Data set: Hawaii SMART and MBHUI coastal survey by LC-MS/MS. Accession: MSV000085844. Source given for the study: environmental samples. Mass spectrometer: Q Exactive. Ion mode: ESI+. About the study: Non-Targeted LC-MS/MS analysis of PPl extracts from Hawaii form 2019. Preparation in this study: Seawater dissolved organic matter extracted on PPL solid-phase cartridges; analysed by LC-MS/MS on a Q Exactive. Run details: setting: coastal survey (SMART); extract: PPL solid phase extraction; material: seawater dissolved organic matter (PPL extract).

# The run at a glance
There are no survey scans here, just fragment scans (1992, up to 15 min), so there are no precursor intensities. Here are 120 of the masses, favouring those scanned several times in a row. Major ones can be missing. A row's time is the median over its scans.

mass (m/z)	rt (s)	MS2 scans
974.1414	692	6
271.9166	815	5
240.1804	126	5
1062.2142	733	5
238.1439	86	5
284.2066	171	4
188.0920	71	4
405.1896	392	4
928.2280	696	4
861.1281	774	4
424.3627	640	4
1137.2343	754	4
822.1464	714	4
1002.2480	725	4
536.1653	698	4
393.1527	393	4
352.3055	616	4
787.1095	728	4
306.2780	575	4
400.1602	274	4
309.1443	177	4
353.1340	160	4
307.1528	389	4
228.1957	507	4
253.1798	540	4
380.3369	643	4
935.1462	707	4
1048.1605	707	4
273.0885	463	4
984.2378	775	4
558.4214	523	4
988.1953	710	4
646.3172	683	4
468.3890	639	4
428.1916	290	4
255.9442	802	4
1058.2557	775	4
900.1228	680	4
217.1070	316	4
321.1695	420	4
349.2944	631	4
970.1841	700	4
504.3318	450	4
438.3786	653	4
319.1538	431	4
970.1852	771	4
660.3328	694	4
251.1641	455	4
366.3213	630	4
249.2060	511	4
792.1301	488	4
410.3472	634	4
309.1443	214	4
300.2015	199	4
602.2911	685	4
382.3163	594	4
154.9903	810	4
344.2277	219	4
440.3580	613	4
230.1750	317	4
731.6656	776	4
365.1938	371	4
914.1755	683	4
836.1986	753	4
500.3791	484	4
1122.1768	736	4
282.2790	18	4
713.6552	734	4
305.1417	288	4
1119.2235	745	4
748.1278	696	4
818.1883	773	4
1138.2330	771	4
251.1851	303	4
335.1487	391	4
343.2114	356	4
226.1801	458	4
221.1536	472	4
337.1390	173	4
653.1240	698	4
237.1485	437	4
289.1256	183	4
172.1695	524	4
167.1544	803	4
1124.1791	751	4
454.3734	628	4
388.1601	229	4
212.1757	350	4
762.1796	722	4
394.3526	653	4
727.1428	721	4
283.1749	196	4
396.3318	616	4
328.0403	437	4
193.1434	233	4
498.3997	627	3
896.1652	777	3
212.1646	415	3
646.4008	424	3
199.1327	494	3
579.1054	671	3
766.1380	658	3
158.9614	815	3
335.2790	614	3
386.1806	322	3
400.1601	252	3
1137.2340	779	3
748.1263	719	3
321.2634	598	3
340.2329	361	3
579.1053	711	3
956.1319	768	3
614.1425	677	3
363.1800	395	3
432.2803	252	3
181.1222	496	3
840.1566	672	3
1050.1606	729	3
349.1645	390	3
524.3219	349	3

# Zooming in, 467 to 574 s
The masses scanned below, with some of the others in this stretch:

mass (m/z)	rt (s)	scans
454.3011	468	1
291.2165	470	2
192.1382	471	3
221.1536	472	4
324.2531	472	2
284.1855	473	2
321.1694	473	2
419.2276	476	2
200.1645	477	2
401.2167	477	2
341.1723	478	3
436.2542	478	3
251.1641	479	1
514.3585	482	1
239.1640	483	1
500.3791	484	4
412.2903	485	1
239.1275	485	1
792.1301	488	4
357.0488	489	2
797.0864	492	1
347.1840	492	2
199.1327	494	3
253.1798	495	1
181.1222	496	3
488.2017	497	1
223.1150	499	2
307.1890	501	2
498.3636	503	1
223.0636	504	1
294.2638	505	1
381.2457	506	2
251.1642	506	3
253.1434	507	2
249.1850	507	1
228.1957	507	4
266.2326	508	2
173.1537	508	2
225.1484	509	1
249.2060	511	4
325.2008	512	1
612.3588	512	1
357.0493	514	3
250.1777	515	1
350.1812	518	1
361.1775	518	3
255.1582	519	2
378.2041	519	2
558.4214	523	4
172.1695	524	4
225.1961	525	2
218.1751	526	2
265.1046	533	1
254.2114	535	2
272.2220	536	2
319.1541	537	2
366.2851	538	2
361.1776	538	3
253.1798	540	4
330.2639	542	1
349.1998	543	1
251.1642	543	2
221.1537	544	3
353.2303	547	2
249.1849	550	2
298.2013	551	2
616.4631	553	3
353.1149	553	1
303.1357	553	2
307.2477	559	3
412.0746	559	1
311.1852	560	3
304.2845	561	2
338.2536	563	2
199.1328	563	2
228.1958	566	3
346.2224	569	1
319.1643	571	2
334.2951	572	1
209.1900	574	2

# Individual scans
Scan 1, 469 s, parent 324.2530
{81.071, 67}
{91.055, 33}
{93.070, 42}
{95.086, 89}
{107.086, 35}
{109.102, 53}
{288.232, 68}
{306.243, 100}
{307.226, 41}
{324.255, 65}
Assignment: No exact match. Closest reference: rosiptor, C=C1CCC2C(CN)C(C3(C)CCC(O)CC3CO)CCC12C ([M+H]+ 322.2741), shifted by +1.9793 (+O -CH2). So [M+H]+ of C19H33NO3. The formula is firmer than the structure.

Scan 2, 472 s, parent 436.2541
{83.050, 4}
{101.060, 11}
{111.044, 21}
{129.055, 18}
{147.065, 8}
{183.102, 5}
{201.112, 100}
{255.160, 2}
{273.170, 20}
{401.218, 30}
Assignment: Ion formula C20H38NO9+; adduct and structure open. (p = 1.00) Likely class: Hydroxy acids and derivatives.

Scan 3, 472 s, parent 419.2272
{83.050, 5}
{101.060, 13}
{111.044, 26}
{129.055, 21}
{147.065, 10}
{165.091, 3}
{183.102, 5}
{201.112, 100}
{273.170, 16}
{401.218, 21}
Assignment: Losses from the precursor: H2O to 401.218, C6H10O4 to 273.170. [M+H]+ of C20H34O9; probably (AA-BD)2 linear, O=C(O)CCCCC(=O)OCCCCOC(=O)CCCCC(=O)OCCCCO or a near isomer. (p = 0.73).
Possible structures for C20H34O9 [M+H]+ (probability):
(AA-BD)2 linear, O=C(O)CCCCC(=O)OCCCCOC(=O)CCCCC(=O)OCCCCO 0.18
not listed 0.82

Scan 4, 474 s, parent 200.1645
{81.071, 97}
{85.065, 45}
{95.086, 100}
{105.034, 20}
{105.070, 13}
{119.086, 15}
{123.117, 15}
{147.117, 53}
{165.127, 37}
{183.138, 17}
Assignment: Fragments: 183.138 C11H19O2+, 165.127 C11H17O+, 147.117 C11H15+, 95.086 C7H11+, 85.065 C5H9O+, 81.071 C6H9+. Ion formula C11H22NO2+; adduct and structure open. (p = 0.96)

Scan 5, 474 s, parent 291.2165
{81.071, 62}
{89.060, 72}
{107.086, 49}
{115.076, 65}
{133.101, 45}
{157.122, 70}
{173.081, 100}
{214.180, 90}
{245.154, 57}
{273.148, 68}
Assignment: Best ion formula, uncertain: C15H31O5+. (p = 0.75)

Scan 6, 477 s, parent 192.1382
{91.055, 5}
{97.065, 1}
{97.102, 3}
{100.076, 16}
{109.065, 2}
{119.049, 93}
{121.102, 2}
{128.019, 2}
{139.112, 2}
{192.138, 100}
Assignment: Peaks explained: 119.049 C8H7O+, 100.076 C5H10NO+. [M+H]+ of C12H17NO; best candidate, uncertain: DEET, CCN(CC)C(=O)c1cccc(C)c1. (p = 0.58). Likely class: Benzene and substituted derivatives.
Possible structures for C12H17NO [M+H]+ (probability):
DEET, CCN(CC)C(=O)c1cccc(C)c1 0.58
N,N-diethyl-4-methylbenzamide, CCN(CC)C(=O)c1ccc(C)cc1 0.06
N,N-diethyl-2-methylbenzamide, CCN(CC)C(=O)c1ccccc1C 0.04
not listed 0.32

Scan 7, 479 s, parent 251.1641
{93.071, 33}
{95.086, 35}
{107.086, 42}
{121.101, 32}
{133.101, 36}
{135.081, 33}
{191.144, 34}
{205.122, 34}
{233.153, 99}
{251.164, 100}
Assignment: Assigned product ions: 233.153 C15H21O2+, 133.101 C10H13+, 107.086 C8H11+, 95.086 C7H11+. Ion formula C15H23O3+; adduct and structure open. (p = 1.00)

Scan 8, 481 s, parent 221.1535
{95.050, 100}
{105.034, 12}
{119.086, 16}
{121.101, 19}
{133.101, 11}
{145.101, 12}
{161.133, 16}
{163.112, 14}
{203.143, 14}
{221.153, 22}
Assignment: Fragments: 121.101 C9H13+, 95.050 C6H7O+. Ion formula C14H21O2+; adduct and structure open. (p = 1.00)

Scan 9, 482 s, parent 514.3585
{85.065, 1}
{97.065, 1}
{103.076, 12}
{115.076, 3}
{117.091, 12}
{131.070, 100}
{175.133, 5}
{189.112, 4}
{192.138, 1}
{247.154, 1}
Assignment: C24H52NO10+; most likely C24H48O10 as [M+NH4]+. No structure assigned. (p = 0.98). Likely class: Organooxygen compounds.
Possible structures for C24H48O10 [M+NH4]+ (probability):
CC(O)COC(C)COC(C)COC(C)COC(C)COC(C)COC(C)COC(C)C(=O)O (in silico) 0.13
CC(O)COC(C)COC(C)COC(C)COC(C)COC(C)COC(C)COCCC(=O)O 0.10
CC(O)COC(C)COC(C)COC(C)C(=O)OC(C)COC(C)COC(C)COC(C)CO 0.04
not listed 0.73

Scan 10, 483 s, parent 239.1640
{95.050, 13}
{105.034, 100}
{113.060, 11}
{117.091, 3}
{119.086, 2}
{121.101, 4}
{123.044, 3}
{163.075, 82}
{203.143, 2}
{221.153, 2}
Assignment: C14H23O3+; most likely C14H22O3 as [M+H]+. No structure assigned. (p = 0.85)

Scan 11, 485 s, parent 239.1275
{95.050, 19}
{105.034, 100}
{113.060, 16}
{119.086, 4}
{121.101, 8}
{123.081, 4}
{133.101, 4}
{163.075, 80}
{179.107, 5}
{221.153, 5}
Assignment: C13H19O4+; most likely C13H18O4 as [M+H]+. No structure assigned. (p = 0.97) Likely class: Benzene and substituted derivatives.

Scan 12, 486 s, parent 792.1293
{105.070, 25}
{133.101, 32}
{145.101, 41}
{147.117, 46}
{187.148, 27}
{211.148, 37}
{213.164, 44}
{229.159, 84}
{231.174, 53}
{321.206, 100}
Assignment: Small ions: 147.117 C11H15+, 145.101 C11H13+, 133.101 C10H13+, 105.070 C8H9+.

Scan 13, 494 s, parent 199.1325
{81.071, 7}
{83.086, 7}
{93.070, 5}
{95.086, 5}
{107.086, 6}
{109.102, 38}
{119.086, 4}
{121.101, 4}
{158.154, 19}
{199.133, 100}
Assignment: Ion formula C11H19O3+; adduct and structure open. (p = 0.99)

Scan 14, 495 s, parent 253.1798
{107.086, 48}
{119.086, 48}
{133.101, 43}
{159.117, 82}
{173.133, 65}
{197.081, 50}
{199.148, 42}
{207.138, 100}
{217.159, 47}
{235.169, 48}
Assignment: Assigned ions: 235.169 C15H23O2+, 207.138 C13H19O2+, 173.133 C13H17+, 159.117 C12H15+, 119.086 C9H11+, 107.086 C8H11+. Ion formula C15H25O3+; adduct and structure open. (p = 1.00)

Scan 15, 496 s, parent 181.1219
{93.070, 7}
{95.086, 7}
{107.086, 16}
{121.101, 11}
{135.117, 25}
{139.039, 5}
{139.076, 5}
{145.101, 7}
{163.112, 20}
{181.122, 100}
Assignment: Level 2: Dihydroactinidiolide | C11H16O2 | [M+H]+ | CC1(C)CCCC2(C)OC(=O)C=C12. Belongs to Organoheterocyclic compounds > Benzofurans.

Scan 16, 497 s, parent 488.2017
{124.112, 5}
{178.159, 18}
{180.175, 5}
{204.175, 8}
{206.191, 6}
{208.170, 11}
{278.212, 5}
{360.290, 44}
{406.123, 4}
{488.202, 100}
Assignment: Small ions: 124.112 C8H14N+.

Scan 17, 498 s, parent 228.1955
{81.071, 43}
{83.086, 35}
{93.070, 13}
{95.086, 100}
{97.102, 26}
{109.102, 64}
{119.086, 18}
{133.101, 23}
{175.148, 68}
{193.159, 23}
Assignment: Fragments: 175.148 C13H19+, 95.086 C7H11+. Ion formula C13H26NO2+; adduct and structure open. (p = 1.00) Likely class: Fatty Acyls.

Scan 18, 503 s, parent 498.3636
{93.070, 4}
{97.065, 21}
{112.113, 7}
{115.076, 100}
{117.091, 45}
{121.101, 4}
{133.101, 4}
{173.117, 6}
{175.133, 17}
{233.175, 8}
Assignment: Assigned product ions: 117.091 C6H13O2+, 115.076 C6H11O2+. C24H52NO9+; most likely C24H48O9 as [M+NH4]+. No structure assigned. (p = 0.90)

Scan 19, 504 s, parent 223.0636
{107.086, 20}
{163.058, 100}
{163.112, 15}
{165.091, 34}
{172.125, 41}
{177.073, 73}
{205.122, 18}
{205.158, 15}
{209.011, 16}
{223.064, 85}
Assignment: Small ions: 107.086 C8H11+.

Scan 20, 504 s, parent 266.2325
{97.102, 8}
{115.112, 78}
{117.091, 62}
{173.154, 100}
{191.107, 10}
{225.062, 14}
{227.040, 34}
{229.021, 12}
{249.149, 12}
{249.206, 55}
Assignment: Losses from the precursor: NH3 to 249.206. [M+NH4]+ of C13H28O4; a weak lead is Tri(propylene glycol) butyl ether, CCCCOCC(C)OCC(C)OCC(C)O or something close to it. (p = 0.51). Likely class: Organooxygen compounds.
Possible structures for C13H28O4 [M+NH4]+ (probability):
Tri(propylene glycol) butyl ether, CCCCOCC(C)OCC(C)OCC(C)O 0.07
3-[3-(3-butoxypropoxy)propoxy]propan-1-ol, CCCCOCCCOCCCOCCCO 0.05
not listed 0.88

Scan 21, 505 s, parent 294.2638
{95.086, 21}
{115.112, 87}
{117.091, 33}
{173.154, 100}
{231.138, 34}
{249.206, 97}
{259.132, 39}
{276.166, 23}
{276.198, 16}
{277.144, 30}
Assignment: Losses from the precursor: C2H7N to 249.206. C15H36NO4+; most likely C15H32O4 as [M+NH4]+. No structure assigned. (p = 0.84).
Possible structures for C15H32O4 [M+NH4]+ (probability):
1-[2-[2-(2-ethoxypropoxy)propoxy]propoxy]butane, CCCCOCC(C)OCC(C)OCC(C)OCC 0.10
not listed 0.90

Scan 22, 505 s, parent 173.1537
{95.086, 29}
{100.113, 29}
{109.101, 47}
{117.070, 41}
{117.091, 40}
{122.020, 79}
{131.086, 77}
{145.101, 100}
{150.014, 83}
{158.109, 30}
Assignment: Losses from the precursor: C4H8 to 117.091. C10H21O2+; most likely C10H20O2 as [M+H]+. No structure assigned.

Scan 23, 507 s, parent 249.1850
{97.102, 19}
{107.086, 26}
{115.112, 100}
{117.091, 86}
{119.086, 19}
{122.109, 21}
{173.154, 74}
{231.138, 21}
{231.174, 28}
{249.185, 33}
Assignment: Fragments: 173.154 C10H21O2+, 117.091 C6H13O2+, 115.112 C7H15O+. Ion formula C16H25O2+; adduct and structure open. (p = 0.98)

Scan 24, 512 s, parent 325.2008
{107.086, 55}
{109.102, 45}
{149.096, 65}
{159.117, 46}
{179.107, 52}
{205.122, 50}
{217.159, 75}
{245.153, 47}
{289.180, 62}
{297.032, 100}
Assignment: Losses from the precursor: 2 H2O to 289.180. Fragments: 289.180 C18H25O3+, 217.159 C15H21O+, 149.096 C10H13O+. Ion formula C18H29O5+; adduct and structure open. (p = 1.00)

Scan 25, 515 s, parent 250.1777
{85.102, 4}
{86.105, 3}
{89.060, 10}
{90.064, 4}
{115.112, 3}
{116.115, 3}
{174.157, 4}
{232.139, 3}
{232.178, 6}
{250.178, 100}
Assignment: Ion formula C13H25NNaO2+; adduct and structure open. Another ion of the same compound would help confirm this.

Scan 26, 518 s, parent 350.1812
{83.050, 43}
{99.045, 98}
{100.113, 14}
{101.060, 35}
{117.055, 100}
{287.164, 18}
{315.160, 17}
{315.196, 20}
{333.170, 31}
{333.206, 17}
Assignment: Assigned ions: 117.055 C5H9O3+, 99.045 C5H7O2+. C15H28NO8+; most likely C15H24O8 as [M+NH4]+. No structure assigned. (p = 0.73)

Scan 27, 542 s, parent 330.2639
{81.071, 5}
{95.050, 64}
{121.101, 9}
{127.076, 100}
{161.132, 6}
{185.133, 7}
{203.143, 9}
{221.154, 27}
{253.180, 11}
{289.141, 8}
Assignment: Assigned ions: 253.180 C15H25O3+, 127.076 C7H11O2+, 121.101 C9H13+, 95.050 C6H7O+. C18H36NO4+; most likely C18H32O4 as [M+NH4]+. No structure assigned. (p = 0.89)

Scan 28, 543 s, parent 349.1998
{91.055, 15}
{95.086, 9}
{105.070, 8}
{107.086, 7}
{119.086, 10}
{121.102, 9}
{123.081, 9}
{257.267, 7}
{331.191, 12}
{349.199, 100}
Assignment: Losses from the precursor: H2O to 331.191. Ranked ion formulas (unconfirmed): C20H29O5+, score 0.90. Under C20H29O5+: fragments: 331.191 C20H27O4+, 119.086 C9H11+, 91.055 C7H7+. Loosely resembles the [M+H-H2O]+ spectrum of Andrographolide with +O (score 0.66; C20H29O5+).

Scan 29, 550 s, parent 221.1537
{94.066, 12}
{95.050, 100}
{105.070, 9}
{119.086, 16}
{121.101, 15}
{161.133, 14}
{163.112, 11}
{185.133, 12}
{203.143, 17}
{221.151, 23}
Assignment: Ion formula C14H21O2+; adduct and structure open. (p = 1.00)

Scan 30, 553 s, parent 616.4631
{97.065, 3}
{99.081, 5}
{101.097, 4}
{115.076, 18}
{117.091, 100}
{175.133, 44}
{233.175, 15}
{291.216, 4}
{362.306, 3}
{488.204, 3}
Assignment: Fragments: 233.175 C12H25O4+, 175.133 C9H19O3+, 117.091 C6H13O2+, 115.076 C6H11O2+, 101.097 C6H13O+, 99.081 C6H11O+. PPG (10), CC(O)COC(C)COC(C)COC(C)COC(C)COC(C)COC(C)COC(C)COC(C)COC(C)CO or a close isomer (C30H62O11, [M+NH4]+). (p = 0.95). Likely class: Organooxygen compounds.
Possible structures for C30H62O11 [M+NH4]+ (probability):
PPG (10), CC(O)COC(C)COC(C)COC(C)COC(C)COC(C)COC(C)COC(C)COC(C)COC(C)CO 0.48
CC(O)COC(C)COC(C)COC(C)COC(C)COCC(C)OCC(C)OCC(C)OCC(C)OCC(C)O 0.10
not listed 0.42

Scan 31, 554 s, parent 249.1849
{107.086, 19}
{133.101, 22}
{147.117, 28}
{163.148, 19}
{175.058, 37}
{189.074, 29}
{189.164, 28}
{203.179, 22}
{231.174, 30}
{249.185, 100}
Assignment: Losses from the precursor: H2O to 231.174, CH2O2 to 203.179, C2H4O2 to 189.164. Ion formula C16H25O2+; adduct and structure open. (p = 1.00)

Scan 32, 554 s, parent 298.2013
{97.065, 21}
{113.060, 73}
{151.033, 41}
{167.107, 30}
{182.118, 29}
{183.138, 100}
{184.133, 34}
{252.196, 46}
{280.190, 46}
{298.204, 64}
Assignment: Ion formula C16H28NO4+; adduct and structure open. (p = 0.99)

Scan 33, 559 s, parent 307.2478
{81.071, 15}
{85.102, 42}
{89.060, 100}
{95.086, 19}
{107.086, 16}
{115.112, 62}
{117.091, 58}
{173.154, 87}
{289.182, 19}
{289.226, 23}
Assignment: C16H35O5+; most likely C16H34O5 as [M+H]+. No structure assigned. (p = 0.92). Likely class: Organooxygen compounds.
Possible structures for C16H34O5 [M+H]+ (probability):
CCCCOCC(C)OCC(C)OCC(C)OCC(C)O 0.10
1-[2-[2-[2-(2-ethoxyethoxy)ethoxy]ethoxy]ethoxy]hexane, CCCCCCOCCOCCOCCOCCOCC 0.03
3-[3-[3-(3-butoxypropoxy)propoxy]propoxy]propan-1-ol, CCCCOCCCOCCCOCCCOCCCO 0.03
not listed 0.84

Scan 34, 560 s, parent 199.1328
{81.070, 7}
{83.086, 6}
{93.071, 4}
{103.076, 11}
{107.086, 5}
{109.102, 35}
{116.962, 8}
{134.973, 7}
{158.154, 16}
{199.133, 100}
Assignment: Assigned ions: 109.102 C8H13+, 103.076 C5H11O2+. Ion formula C11H19O3+; adduct and structure open. (p = 0.99)

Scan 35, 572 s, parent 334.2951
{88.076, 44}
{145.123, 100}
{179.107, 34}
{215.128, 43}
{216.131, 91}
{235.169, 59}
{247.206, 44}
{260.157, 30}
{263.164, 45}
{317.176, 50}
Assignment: Best ion formula, uncertain: C18H40NO4+. Much of the strong signal is not assigned to this ion.

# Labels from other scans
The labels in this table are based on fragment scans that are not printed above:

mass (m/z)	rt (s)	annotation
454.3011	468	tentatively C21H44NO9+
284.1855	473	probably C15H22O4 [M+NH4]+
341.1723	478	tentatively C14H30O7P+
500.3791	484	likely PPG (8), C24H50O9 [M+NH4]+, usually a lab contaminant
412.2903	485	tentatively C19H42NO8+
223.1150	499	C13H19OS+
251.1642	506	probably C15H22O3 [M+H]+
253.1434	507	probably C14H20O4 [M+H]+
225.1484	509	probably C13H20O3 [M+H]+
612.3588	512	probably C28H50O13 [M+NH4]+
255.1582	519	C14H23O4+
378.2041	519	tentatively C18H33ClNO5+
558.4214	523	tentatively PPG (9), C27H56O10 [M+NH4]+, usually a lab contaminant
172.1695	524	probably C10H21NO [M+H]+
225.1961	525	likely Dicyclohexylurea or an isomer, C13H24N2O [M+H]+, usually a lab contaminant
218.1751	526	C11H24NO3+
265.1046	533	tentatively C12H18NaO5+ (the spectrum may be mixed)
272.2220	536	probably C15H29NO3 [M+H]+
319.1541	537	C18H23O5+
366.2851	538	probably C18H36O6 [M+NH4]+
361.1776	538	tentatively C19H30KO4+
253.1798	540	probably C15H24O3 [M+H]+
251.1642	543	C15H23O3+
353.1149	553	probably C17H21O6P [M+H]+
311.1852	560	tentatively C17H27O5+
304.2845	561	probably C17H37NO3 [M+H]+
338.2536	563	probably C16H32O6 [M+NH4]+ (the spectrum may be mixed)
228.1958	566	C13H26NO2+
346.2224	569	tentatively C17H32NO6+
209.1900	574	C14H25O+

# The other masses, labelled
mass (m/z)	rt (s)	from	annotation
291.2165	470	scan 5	tentatively C15H31O5+
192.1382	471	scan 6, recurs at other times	tentatively DEET, C12H17NO [M+H]+ (perhaps background, or a peak's tail)
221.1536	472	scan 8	C14H21O2+
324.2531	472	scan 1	probably C19H33NO3 [M+H]+
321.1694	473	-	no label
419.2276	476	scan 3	likely (AA-BD)2 linear or an isomer, C20H34O9 [M+H]+, usually a lab contaminant
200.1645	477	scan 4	C11H22NO2+
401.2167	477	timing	probably [M+H-H2O]+ of the molecule that gives 419.2276 (likely (AA-BD)2 linear or an isomer), usually a lab contaminant
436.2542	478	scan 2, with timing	probably [M+NH4]+ of the molecule that gives 419.2276 (likely (AA-BD)2 linear or an isomer), usually a lab contaminant
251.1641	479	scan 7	C15H23O3+
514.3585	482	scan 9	probably C24H48O10 [M+NH4]+
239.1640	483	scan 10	probably C14H22O3 [M+H]+
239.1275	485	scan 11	probably C13H18O4 [M+H]+
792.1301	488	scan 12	no label
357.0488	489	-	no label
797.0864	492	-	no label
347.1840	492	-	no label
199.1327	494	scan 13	C11H19O3+
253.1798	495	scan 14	C15H25O3+
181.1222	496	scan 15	putatively Dihydroactinidiolide, C11H16O2 [M+H]+
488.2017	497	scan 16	no label
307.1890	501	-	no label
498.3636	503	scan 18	probably C24H48O9 [M+NH4]+
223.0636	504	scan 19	no label
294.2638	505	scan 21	probably C15H32O4 [M+NH4]+
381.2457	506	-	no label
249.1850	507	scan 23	C16H25O2+
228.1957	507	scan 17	C13H26NO2+
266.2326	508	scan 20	tentatively Tri(propylene glycol) butyl ether or an isomer, C13H28O4 [M+NH4]+, usually a lab contaminant
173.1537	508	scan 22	probably C10H20O2 [M+H]+
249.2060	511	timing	probably [M+H]+ of the molecule that gives 266.2326 (tentatively Tri(propylene glycol) butyl ether or an isomer), usually a lab contaminant
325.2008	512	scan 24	C18H29O5+
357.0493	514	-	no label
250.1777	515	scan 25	probably C13H25NNaO2+
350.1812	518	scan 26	probably C15H24O8 [M+NH4]+
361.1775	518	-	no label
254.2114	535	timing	probably [M+H-H2O]+ of the molecule that gives 272.2220 (C15H29NO3)
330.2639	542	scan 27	probably C18H32O4 [M+NH4]+
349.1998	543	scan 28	no label
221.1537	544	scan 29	C14H21O2+
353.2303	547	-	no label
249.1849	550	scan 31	C16H25O2+
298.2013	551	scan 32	C16H28NO4+
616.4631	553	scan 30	PPG (10) or an isomer, C30H62O11 [M+NH4]+, usually a lab contaminant
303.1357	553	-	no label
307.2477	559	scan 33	probably C16H34O5 [M+H]+
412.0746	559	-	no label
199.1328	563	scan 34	C11H19O3+
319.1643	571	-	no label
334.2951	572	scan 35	tentatively C18H40NO4+ (the spectrum may be mixed)

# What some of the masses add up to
- At 476 s, 3 masses probably come from one molecule, likely (AA-BD)2 linear or an isomer (C20H34O9), usually a lab contaminant: 419.2276 [M+H]+, 436.2542 [M+NH4]+ and 401.2167 [M+H-H2O]+.
- At 508 s, 2 masses probably come from one molecule, tentatively Tri(propylene glycol) butyl ether or an isomer (C13H28O4), usually a lab contaminant: 266.2326 [M+NH4]+ and 249.2060 [M+H]+.
- At 536 s, 2 masses probably come from one molecule, C15H29NO3: 272.2220 [M+H]+ and 254.2114 [M+H-H2O]+.